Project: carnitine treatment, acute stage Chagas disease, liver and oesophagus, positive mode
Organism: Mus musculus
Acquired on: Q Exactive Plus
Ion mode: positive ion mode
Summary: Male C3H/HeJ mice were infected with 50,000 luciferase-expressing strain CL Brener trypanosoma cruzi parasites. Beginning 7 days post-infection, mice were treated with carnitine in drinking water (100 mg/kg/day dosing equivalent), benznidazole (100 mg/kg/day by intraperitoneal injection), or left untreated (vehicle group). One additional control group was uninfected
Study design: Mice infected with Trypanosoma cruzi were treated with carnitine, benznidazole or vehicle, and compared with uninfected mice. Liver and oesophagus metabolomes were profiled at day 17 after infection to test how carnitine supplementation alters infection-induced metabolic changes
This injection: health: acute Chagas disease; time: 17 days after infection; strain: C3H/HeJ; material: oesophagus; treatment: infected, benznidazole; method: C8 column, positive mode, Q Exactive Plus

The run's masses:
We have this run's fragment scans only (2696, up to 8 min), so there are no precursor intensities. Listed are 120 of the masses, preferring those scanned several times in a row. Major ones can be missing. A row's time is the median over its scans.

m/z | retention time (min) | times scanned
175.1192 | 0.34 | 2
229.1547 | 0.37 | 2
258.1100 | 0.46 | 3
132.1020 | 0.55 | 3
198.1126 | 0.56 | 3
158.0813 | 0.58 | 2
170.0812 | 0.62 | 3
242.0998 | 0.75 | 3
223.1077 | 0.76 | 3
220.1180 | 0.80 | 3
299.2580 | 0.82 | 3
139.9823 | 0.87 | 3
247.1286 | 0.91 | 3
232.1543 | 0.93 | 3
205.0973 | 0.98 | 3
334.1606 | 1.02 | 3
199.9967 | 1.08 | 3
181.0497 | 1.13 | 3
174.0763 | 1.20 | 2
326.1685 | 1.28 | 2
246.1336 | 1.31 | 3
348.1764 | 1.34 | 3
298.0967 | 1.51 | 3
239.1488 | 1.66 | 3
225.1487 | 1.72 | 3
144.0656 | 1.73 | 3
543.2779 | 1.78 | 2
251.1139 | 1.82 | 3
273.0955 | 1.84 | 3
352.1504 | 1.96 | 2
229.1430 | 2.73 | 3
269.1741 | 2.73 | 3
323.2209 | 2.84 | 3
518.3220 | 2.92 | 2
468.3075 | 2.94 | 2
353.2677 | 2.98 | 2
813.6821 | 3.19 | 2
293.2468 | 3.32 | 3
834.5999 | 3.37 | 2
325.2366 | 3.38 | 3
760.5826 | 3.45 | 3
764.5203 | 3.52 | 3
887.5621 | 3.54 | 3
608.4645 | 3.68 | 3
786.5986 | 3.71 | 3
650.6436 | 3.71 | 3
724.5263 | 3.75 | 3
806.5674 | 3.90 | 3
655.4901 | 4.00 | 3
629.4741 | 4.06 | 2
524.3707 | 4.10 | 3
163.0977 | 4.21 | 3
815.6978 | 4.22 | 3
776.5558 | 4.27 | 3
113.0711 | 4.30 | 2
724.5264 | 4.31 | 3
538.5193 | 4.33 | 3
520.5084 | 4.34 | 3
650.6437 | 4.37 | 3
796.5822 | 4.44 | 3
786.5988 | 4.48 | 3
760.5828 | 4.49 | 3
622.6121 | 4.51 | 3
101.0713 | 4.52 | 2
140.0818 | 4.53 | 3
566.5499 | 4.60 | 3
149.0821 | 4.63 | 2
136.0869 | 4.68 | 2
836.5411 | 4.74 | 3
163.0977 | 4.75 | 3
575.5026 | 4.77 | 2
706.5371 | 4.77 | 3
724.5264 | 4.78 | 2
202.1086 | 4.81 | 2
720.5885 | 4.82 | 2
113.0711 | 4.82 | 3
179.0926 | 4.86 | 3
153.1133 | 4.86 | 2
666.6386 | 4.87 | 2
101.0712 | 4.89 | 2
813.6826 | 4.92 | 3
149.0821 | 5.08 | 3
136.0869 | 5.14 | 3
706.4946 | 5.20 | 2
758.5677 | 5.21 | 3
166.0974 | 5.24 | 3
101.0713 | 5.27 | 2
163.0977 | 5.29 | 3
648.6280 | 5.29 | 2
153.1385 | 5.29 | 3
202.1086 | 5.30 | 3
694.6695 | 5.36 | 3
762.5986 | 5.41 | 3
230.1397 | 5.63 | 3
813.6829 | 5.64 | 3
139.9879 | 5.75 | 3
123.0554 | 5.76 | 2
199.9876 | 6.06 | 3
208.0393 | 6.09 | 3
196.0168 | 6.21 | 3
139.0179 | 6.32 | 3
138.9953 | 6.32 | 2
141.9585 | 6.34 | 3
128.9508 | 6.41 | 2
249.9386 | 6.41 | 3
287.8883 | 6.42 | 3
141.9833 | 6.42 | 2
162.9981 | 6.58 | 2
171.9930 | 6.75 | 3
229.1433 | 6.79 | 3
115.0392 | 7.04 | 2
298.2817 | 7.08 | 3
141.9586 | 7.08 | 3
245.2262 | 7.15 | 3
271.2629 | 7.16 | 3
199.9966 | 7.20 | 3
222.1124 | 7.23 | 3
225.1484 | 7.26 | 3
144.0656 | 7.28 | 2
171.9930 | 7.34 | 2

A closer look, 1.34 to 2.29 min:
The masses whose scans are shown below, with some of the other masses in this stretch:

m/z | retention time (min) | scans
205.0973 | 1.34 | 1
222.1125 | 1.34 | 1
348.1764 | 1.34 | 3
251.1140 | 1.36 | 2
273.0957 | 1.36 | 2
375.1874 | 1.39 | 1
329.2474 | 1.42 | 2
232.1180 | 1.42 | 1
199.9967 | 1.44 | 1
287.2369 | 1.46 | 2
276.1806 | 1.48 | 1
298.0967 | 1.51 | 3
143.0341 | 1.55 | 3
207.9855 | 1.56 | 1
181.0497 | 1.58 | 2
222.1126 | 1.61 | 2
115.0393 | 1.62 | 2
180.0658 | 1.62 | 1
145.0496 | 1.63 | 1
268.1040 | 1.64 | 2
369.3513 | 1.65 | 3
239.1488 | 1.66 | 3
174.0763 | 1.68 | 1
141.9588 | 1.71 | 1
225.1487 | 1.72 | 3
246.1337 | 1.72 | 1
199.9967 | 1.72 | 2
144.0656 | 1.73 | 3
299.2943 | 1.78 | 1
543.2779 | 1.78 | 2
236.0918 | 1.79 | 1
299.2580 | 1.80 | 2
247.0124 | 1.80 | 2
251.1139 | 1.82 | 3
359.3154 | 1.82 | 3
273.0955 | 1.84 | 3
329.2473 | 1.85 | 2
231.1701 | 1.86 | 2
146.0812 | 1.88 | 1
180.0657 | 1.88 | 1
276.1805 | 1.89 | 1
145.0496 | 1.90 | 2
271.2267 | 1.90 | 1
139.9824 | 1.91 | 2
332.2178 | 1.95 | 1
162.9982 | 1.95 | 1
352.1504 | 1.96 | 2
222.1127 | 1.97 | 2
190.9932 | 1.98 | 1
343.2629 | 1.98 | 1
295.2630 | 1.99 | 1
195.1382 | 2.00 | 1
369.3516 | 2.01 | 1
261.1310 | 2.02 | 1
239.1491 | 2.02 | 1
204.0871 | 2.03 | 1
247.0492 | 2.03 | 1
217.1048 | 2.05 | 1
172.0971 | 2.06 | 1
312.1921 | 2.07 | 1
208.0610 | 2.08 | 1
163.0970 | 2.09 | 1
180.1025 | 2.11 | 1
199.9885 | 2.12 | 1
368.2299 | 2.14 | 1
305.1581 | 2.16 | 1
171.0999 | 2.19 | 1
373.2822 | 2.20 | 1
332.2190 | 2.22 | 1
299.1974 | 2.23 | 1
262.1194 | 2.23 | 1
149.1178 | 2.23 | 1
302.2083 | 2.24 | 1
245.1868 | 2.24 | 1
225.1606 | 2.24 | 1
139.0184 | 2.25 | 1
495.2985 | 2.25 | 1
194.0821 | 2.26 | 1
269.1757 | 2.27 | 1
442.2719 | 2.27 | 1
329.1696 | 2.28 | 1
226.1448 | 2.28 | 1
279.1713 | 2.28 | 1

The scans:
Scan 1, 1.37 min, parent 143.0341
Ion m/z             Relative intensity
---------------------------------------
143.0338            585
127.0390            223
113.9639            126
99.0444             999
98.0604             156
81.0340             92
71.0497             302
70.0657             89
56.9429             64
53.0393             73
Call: Fragments: 99.0444 C5H7O2+, 81.0340 C5H5O+, 71.0497 C4H7O+. Ion formula C6H7O4+; adduct and structure open.

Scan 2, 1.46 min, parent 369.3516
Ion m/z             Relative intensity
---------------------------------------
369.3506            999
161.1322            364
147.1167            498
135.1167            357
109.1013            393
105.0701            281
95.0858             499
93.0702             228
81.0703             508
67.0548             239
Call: Fragments: 147.1167 C11H15+, 95.0858 C7H11+, 81.0703 C6H9+. Ion formula C27H45+; adduct and structure open. Likely class: Steroids and steroid derivatives.

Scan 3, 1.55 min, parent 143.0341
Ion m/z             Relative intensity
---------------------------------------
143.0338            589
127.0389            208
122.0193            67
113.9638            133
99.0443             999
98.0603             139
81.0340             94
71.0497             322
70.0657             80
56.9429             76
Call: Peaks explained: 99.0443 C5H7O2+, 81.0340 C5H5O+, 71.0497 C4H7O+. Ion formula C6H7O4+; adduct and structure open.

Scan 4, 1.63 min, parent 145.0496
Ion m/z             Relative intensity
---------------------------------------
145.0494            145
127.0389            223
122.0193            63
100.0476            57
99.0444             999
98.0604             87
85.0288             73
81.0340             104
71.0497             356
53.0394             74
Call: Assigned product ions: 127.0389 C6H7O3+, 99.0444 C5H7O2+, 81.0340 C5H5O+, 71.0497 C4H7O+. Ion formula C6H9O4+; adduct and structure open.

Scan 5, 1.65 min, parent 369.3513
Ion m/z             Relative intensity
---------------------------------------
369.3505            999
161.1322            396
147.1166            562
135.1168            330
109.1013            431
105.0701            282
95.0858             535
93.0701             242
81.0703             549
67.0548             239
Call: Assigned ions: 147.1166 C11H15+, 95.0858 C7H11+, 81.0703 C6H9+. Ion formula C27H45+; adduct and structure open. Likely class: Steroids and steroid derivatives.

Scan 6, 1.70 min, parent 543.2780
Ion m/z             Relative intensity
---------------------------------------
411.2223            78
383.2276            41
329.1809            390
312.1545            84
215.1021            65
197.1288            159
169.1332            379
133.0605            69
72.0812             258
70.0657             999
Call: Peaks explained: 329.1809 C13H29O9+, 70.0657 C4H8N+. Likely formula C23H38N6O9 ([M+H]+, ion C23H39N6O9+). Likely class: Polypeptides.
Candidates for C23H38N6O9 [M+H]+, with the chance of each:
CC(C)C(N)C(=O)NC(CC(=O)O)C(=O)N1CCCC1C(=O)NC(C(=O)NC(CC(N)=O)C(=O)O)C(C)C (in silico), p=0.20
not listed, p=0.80

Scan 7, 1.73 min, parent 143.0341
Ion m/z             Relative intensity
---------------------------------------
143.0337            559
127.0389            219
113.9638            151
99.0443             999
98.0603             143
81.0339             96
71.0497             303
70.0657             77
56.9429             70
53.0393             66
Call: Fragment formulas: 99.0443 C5H7O2+, 81.0339 C5H5O+, 71.0497 C4H7O+. Ion formula C6H7O4+; adduct and structure open.

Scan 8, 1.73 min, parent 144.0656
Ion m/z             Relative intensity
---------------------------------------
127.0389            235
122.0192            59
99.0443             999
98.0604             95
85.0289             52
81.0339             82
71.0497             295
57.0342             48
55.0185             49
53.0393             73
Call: Assigned ions: 127.0389 C6H7O3+, 99.0443 C5H7O2+, 81.0339 C5H5O+, 71.0497 C4H7O+. Ion formula C6H10NO3+; adduct and structure open.

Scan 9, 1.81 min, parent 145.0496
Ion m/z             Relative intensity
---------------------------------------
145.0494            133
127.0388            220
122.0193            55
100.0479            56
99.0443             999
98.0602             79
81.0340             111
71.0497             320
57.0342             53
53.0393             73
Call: Fragment formulas: 127.0388 C6H7O3+, 99.0443 C5H7O2+, 81.0340 C5H5O+, 71.0497 C4H7O+. Ion formula C6H9O4+; adduct and structure open.

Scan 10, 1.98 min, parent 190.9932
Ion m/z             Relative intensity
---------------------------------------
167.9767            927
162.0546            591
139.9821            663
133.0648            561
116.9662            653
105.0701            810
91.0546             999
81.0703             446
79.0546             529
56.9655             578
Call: Reads as inorganic or metal-containing ion. This scan alone may not settle the call.

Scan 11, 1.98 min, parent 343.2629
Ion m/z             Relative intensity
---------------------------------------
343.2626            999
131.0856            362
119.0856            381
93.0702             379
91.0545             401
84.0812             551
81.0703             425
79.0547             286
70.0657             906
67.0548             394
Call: Fragments with one fitting formula: 91.0545 C7H7+, 84.0812 C5H10N+, 81.0703 C6H9+, 70.0657 C4H8N+, 67.0548 C5H7+.

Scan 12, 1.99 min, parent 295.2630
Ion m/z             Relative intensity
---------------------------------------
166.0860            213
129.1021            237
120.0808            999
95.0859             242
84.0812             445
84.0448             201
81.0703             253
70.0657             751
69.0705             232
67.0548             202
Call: Fragments with one fitting formula: 95.0859 C7H11+, 84.0812 C5H10N+, 81.0703 C6H9+, 70.0657 C4H8N+, 69.0705 C5H9+.

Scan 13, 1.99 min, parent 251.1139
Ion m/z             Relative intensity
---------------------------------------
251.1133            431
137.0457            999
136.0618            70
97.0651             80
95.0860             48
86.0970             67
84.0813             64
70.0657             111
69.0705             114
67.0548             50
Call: Candidate ion formulas, none certain: C11H15N4O3+ 0.84. If right, neutral C11H14N4O3, [M+H]+. Under C11H15N4O3+: peaks explained: 137.0457 C5H5N4O+, 70.0657 C4H8N+, 69.0705 C5H9+.

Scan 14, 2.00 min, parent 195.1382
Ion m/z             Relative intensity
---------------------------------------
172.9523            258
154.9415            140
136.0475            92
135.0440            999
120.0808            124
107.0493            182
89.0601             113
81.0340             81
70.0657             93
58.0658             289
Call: Fragments with one fitting formula: 120.0808 C8H10N+, 107.0493 C7H7O+, 89.0601 C4H9O2+, 81.0340 C5H5O+, 58.0658 C3H8N+.

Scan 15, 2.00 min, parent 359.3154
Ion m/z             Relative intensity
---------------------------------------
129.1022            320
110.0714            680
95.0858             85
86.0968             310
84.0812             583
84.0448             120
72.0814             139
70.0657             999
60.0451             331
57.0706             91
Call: Candidate ion formulas, none certain: C22H39N4+ 0.43. Fragments with one fitting formula: 110.0714 C5H8N3+, 86.0968 C5H12N+, 84.0812 C5H10N+, 70.0657 C4H8N+, 60.0451 C2H6NO+.

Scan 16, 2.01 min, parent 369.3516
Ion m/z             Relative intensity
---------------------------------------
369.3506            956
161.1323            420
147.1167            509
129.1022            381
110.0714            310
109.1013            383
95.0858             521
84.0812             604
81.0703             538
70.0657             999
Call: Fragments with one fitting formula: 147.1167 C11H15+, 95.0858 C7H11+, 84.0812 C5H10N+, 81.0703 C6H9+, 70.0657 C4H8N+.

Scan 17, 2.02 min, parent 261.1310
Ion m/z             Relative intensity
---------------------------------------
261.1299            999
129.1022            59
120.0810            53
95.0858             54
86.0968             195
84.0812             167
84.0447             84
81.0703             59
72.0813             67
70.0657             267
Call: Fragments with one fitting formula: 86.0968 C5H12N+, 84.0812 C5H10N+, 84.0447 C4H6NO+, 72.0813 C4H10N+, 70.0657 C4H8N+.

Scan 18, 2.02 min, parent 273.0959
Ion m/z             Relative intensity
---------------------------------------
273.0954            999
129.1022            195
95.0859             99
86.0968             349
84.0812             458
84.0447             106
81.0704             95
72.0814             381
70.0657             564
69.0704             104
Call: Fragments with one fitting formula: 86.0968 C5H12N+, 84.0812 C5H10N+, 84.0447 C4H6NO+, 72.0814 C4H10N+, 70.0657 C4H8N+.

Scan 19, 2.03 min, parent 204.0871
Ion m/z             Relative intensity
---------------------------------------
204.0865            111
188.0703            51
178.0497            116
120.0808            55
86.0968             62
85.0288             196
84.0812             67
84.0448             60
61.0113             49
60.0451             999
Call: Tentative composition C8H14NO5+. This scan alone may not settle the call.

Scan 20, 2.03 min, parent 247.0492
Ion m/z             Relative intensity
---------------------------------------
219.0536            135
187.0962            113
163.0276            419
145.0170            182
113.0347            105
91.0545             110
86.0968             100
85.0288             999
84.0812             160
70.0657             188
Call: Fragments with one fitting formula: 113.0347 C4H5N2O2+, 91.0545 C7H7+, 85.0288 C4H5O2+, 84.0812 C5H10N+, 70.0657 C4H8N+.

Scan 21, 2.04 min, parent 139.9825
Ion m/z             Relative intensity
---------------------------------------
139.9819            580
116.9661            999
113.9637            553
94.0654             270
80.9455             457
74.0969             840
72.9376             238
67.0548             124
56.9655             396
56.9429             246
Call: Reads as inorganic or metal-containing ion.

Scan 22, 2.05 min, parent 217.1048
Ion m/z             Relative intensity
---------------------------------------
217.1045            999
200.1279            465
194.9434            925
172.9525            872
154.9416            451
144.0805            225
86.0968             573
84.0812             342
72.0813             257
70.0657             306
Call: Reads as inorganic or metal-containing ion. This scan alone may not settle the call.

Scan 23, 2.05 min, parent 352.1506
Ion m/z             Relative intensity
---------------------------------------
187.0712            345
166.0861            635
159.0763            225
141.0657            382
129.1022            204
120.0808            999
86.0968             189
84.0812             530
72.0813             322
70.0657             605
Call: Tentatively Ala-Asp-Phe, CC(N)C(=O)NC(CC(=O)O)C(=O)NC(Cc1ccccc1)C(=O)O or a related isomer (C16H21N3O6, [M+H]+).
Candidates for C16H21N3O6 [M+H]+, with the chance of each:
Ala-Asp-Phe, CC(N)C(=O)NC(CC(=O)O)C(=O)NC(Cc1ccccc1)C(=O)O, p=0.29
not listed, p=0.71

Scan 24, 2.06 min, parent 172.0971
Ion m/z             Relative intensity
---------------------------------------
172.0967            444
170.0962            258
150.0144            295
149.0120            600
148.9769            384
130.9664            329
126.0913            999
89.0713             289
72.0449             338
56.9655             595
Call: Tentative composition C8H14NO3+. This scan alone may not settle the call. Much of the strong signal is not assigned to this ion.

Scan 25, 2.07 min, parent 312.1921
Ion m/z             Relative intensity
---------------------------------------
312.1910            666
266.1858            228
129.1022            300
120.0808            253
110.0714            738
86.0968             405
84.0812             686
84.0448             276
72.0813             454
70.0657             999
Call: Tentative composition C15H26N3O4+. This scan alone may not settle the call.

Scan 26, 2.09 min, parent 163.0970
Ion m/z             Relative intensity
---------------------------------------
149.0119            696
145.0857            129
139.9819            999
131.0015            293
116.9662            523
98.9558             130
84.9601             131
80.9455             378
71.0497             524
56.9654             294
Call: Peaks explained: 145.0857 C7H13O3+, 71.0497 C4H7O+. Likely formula C7H14O4 ([M+H]+, ion C7H15O4+). Much of the strong signal is not assigned to this ion.

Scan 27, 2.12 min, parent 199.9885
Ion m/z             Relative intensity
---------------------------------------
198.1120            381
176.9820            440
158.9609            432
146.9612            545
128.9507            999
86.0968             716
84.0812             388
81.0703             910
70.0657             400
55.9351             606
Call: Reads as inorganic or metal-containing ion. This scan alone may not settle the call.

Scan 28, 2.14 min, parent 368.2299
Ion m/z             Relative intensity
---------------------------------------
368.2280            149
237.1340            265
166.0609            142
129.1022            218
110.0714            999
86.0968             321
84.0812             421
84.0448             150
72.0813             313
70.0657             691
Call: Fragments: 110.0714 C5H8N3+, 86.0968 C5H12N+, 84.0812 C5H10N+, 70.0657 C4H8N+. Tentatively CC(C)CC(N)C(=O)NC(Cc1cnc[nH]1)C(=O)NC(C(=O)O)C(C)C or a related isomer (C17H29N5O4, [M+H]+).

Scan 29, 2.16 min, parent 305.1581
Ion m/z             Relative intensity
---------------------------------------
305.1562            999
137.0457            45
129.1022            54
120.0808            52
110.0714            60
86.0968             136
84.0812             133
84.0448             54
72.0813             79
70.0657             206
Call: Fragments with one fitting formula: 110.0714 C5H8N3+, 86.0968 C5H12N+, 84.0812 C5H10N+, 72.0813 C4H10N+, 70.0657 C4H8N+.

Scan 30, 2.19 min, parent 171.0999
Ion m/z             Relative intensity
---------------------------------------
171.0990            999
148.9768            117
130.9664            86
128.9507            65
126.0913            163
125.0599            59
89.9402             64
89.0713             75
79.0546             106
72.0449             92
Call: Fragments with one fitting formula: 125.0599 C7H9O2+.

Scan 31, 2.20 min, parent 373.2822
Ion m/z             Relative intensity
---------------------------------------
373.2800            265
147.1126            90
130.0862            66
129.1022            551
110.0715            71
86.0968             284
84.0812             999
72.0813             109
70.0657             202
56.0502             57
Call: Assigned product ions: 129.1022 C6H13N2O+, 86.0968 C5H12N+, 84.0812 C5H10N+, 70.0657 C4H8N+. Tentatively Lys-Ile-Leu, CCC(C)C(NC(=O)C(N)CCCCN)C(=O)NC(CC(C)C)C(=O)O or a related isomer (C18H36N4O4, [M+H]+). Likely class: Polypeptides.

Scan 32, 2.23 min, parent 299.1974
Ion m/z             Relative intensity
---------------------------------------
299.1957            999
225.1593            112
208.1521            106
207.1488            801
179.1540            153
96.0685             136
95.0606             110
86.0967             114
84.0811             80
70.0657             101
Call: Fragments with one fitting formula: 95.0606 C5H7N2+, 86.0967 C5H12N+, 84.0811 C5H10N+, 70.0657 C4H8N+.

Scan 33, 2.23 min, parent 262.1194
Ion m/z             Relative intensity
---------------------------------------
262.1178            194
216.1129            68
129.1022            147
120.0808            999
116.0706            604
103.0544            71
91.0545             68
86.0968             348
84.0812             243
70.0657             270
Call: Tentative composition C13H16N3O3+. This scan alone may not settle the call.
Candidates for C13H15N3O3 [M+H]+, with the chance of each:
Glycyl-tryptophan, NCC(=O)NC(Cc1c[nH]c2ccccc12)C(=O)O, p=0.46
not listed, p=0.54

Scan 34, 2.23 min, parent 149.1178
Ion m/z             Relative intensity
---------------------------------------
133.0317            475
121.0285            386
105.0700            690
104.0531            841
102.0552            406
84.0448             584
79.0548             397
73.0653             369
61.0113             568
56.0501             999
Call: Fragments with one fitting formula: 73.0653 C4H9O+.

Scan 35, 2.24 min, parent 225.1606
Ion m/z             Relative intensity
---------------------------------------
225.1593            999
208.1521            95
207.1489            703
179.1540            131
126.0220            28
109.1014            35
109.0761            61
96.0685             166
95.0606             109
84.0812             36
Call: Peaks explained: 207.1489 C12H19N2O+, 179.1540 C11H19N2+, 109.1014 C8H13+, 109.0761 C6H9N2+, 95.0606 C5H7N2+, 84.0812 C5H10N+. Likely formula C12H20N2O2 ([M+H]+, ion C12H21N2O2+).

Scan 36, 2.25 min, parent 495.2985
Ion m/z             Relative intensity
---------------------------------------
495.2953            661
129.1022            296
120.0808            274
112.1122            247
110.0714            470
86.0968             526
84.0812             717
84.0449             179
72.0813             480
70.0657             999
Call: Fragments: 84.0812 C5H10N+, 70.0657 C4H8N+. Likely formula C28H38N4O4 ([M+H]+, ion C28H39N4O4+).
Candidates for C28H38N4O4 [M+H]+, with the chance of each:
O=C1CC2NCCCNCCCCN(CCCN1)C(=O)CCc1ccc(O)c(c1)Oc1ccc2cc1 (in silico), p=0.17
not listed, p=0.83

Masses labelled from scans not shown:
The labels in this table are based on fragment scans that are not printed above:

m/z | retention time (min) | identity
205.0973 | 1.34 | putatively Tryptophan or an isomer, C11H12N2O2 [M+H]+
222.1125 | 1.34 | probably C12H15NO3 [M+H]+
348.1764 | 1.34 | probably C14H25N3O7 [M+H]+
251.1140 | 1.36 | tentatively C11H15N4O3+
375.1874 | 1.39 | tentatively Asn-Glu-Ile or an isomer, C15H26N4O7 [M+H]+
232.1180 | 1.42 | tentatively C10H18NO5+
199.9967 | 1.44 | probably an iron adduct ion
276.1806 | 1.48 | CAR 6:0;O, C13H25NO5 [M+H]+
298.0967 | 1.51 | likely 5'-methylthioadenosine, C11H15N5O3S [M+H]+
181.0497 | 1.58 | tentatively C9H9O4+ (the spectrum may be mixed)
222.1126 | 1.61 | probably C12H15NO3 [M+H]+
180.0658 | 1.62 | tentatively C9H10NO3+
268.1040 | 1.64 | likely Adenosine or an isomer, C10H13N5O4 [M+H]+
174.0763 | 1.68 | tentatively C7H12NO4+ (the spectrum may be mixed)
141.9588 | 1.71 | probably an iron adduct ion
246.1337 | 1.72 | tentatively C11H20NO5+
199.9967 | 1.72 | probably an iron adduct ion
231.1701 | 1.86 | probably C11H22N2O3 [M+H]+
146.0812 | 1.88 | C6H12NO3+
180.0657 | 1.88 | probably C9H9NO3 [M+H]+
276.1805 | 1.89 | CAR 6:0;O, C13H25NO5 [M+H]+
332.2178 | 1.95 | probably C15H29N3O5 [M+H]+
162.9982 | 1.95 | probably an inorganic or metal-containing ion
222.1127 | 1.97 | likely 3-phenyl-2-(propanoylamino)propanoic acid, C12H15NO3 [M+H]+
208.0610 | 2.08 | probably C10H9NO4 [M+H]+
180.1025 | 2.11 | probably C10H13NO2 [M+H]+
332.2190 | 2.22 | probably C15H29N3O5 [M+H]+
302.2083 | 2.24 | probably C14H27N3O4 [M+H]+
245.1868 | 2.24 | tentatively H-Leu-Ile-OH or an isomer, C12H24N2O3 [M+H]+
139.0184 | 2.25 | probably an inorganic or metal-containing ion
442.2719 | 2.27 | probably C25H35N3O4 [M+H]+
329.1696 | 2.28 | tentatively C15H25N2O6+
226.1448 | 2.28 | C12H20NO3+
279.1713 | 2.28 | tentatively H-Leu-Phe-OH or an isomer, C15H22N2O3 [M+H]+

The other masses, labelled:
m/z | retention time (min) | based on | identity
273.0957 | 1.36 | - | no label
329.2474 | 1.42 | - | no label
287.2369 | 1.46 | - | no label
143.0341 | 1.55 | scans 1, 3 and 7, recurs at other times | C6H7O4+ (perhaps background, or a peak's tail)
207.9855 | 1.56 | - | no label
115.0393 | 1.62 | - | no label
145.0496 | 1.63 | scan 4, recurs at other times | C6H9O4+ (perhaps background, or a peak's tail)
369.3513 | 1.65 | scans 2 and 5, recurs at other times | C27H45+ (perhaps background, or a peak's tail)
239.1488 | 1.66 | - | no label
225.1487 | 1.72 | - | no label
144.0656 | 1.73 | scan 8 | C6H10NO3+
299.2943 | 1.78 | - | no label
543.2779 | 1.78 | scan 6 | probably C23H38N6O9 [M+H]+
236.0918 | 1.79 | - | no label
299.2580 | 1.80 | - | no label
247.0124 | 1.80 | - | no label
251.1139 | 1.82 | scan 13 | no label
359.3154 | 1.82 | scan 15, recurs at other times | no label (perhaps background, or a peak's tail)
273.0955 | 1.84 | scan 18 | no label
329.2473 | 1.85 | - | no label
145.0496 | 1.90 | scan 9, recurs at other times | C6H9O4+ (perhaps background, or a peak's tail)
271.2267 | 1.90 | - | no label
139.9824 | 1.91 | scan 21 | probably an inorganic or metal-containing ion
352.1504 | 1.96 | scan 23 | tentatively Ala-Asp-Phe or an isomer, C16H21N3O6 [M+H]+
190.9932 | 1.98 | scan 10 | probably an inorganic or metal-containing ion
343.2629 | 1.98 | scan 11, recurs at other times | no label (perhaps background, or a peak's tail)
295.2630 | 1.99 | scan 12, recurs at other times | no label (perhaps background, or a peak's tail)
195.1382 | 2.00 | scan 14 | no label
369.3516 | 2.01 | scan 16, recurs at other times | no label (perhaps background, or a peak's tail)
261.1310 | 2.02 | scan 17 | no label
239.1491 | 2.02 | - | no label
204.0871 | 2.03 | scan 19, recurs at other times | tentatively C8H14NO5+ (perhaps background, or a peak's tail)
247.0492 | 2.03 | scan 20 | no label
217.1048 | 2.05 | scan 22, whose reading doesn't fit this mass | no label
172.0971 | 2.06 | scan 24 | tentatively C8H14NO3+ (the spectrum may be mixed)
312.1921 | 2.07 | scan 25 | tentatively C15H26N3O4+
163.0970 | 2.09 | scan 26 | probably C7H14O4 [M+H]+ (the spectrum may be mixed)
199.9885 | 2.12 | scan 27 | probably an inorganic or metal-containing ion
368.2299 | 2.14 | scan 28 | tentatively CC(C)CC(N)C(=O)NC(Cc1cnc[nH]1)C(=O)NC(C(=O)O)C(C)C or an isomer, C17H29N5O4 [M+H]+
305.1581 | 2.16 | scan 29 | no label
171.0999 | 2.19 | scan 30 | no label
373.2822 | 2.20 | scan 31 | tentatively Lys-Ile-Leu or an isomer, C18H36N4O4 [M+H]+
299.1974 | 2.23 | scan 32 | no label
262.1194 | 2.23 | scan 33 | tentatively C13H16N3O3+
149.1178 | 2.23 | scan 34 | no label
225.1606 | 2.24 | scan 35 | probably C12H20N2O2 [M+H]+
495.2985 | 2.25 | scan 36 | probably C28H38N4O4 [M+H]+
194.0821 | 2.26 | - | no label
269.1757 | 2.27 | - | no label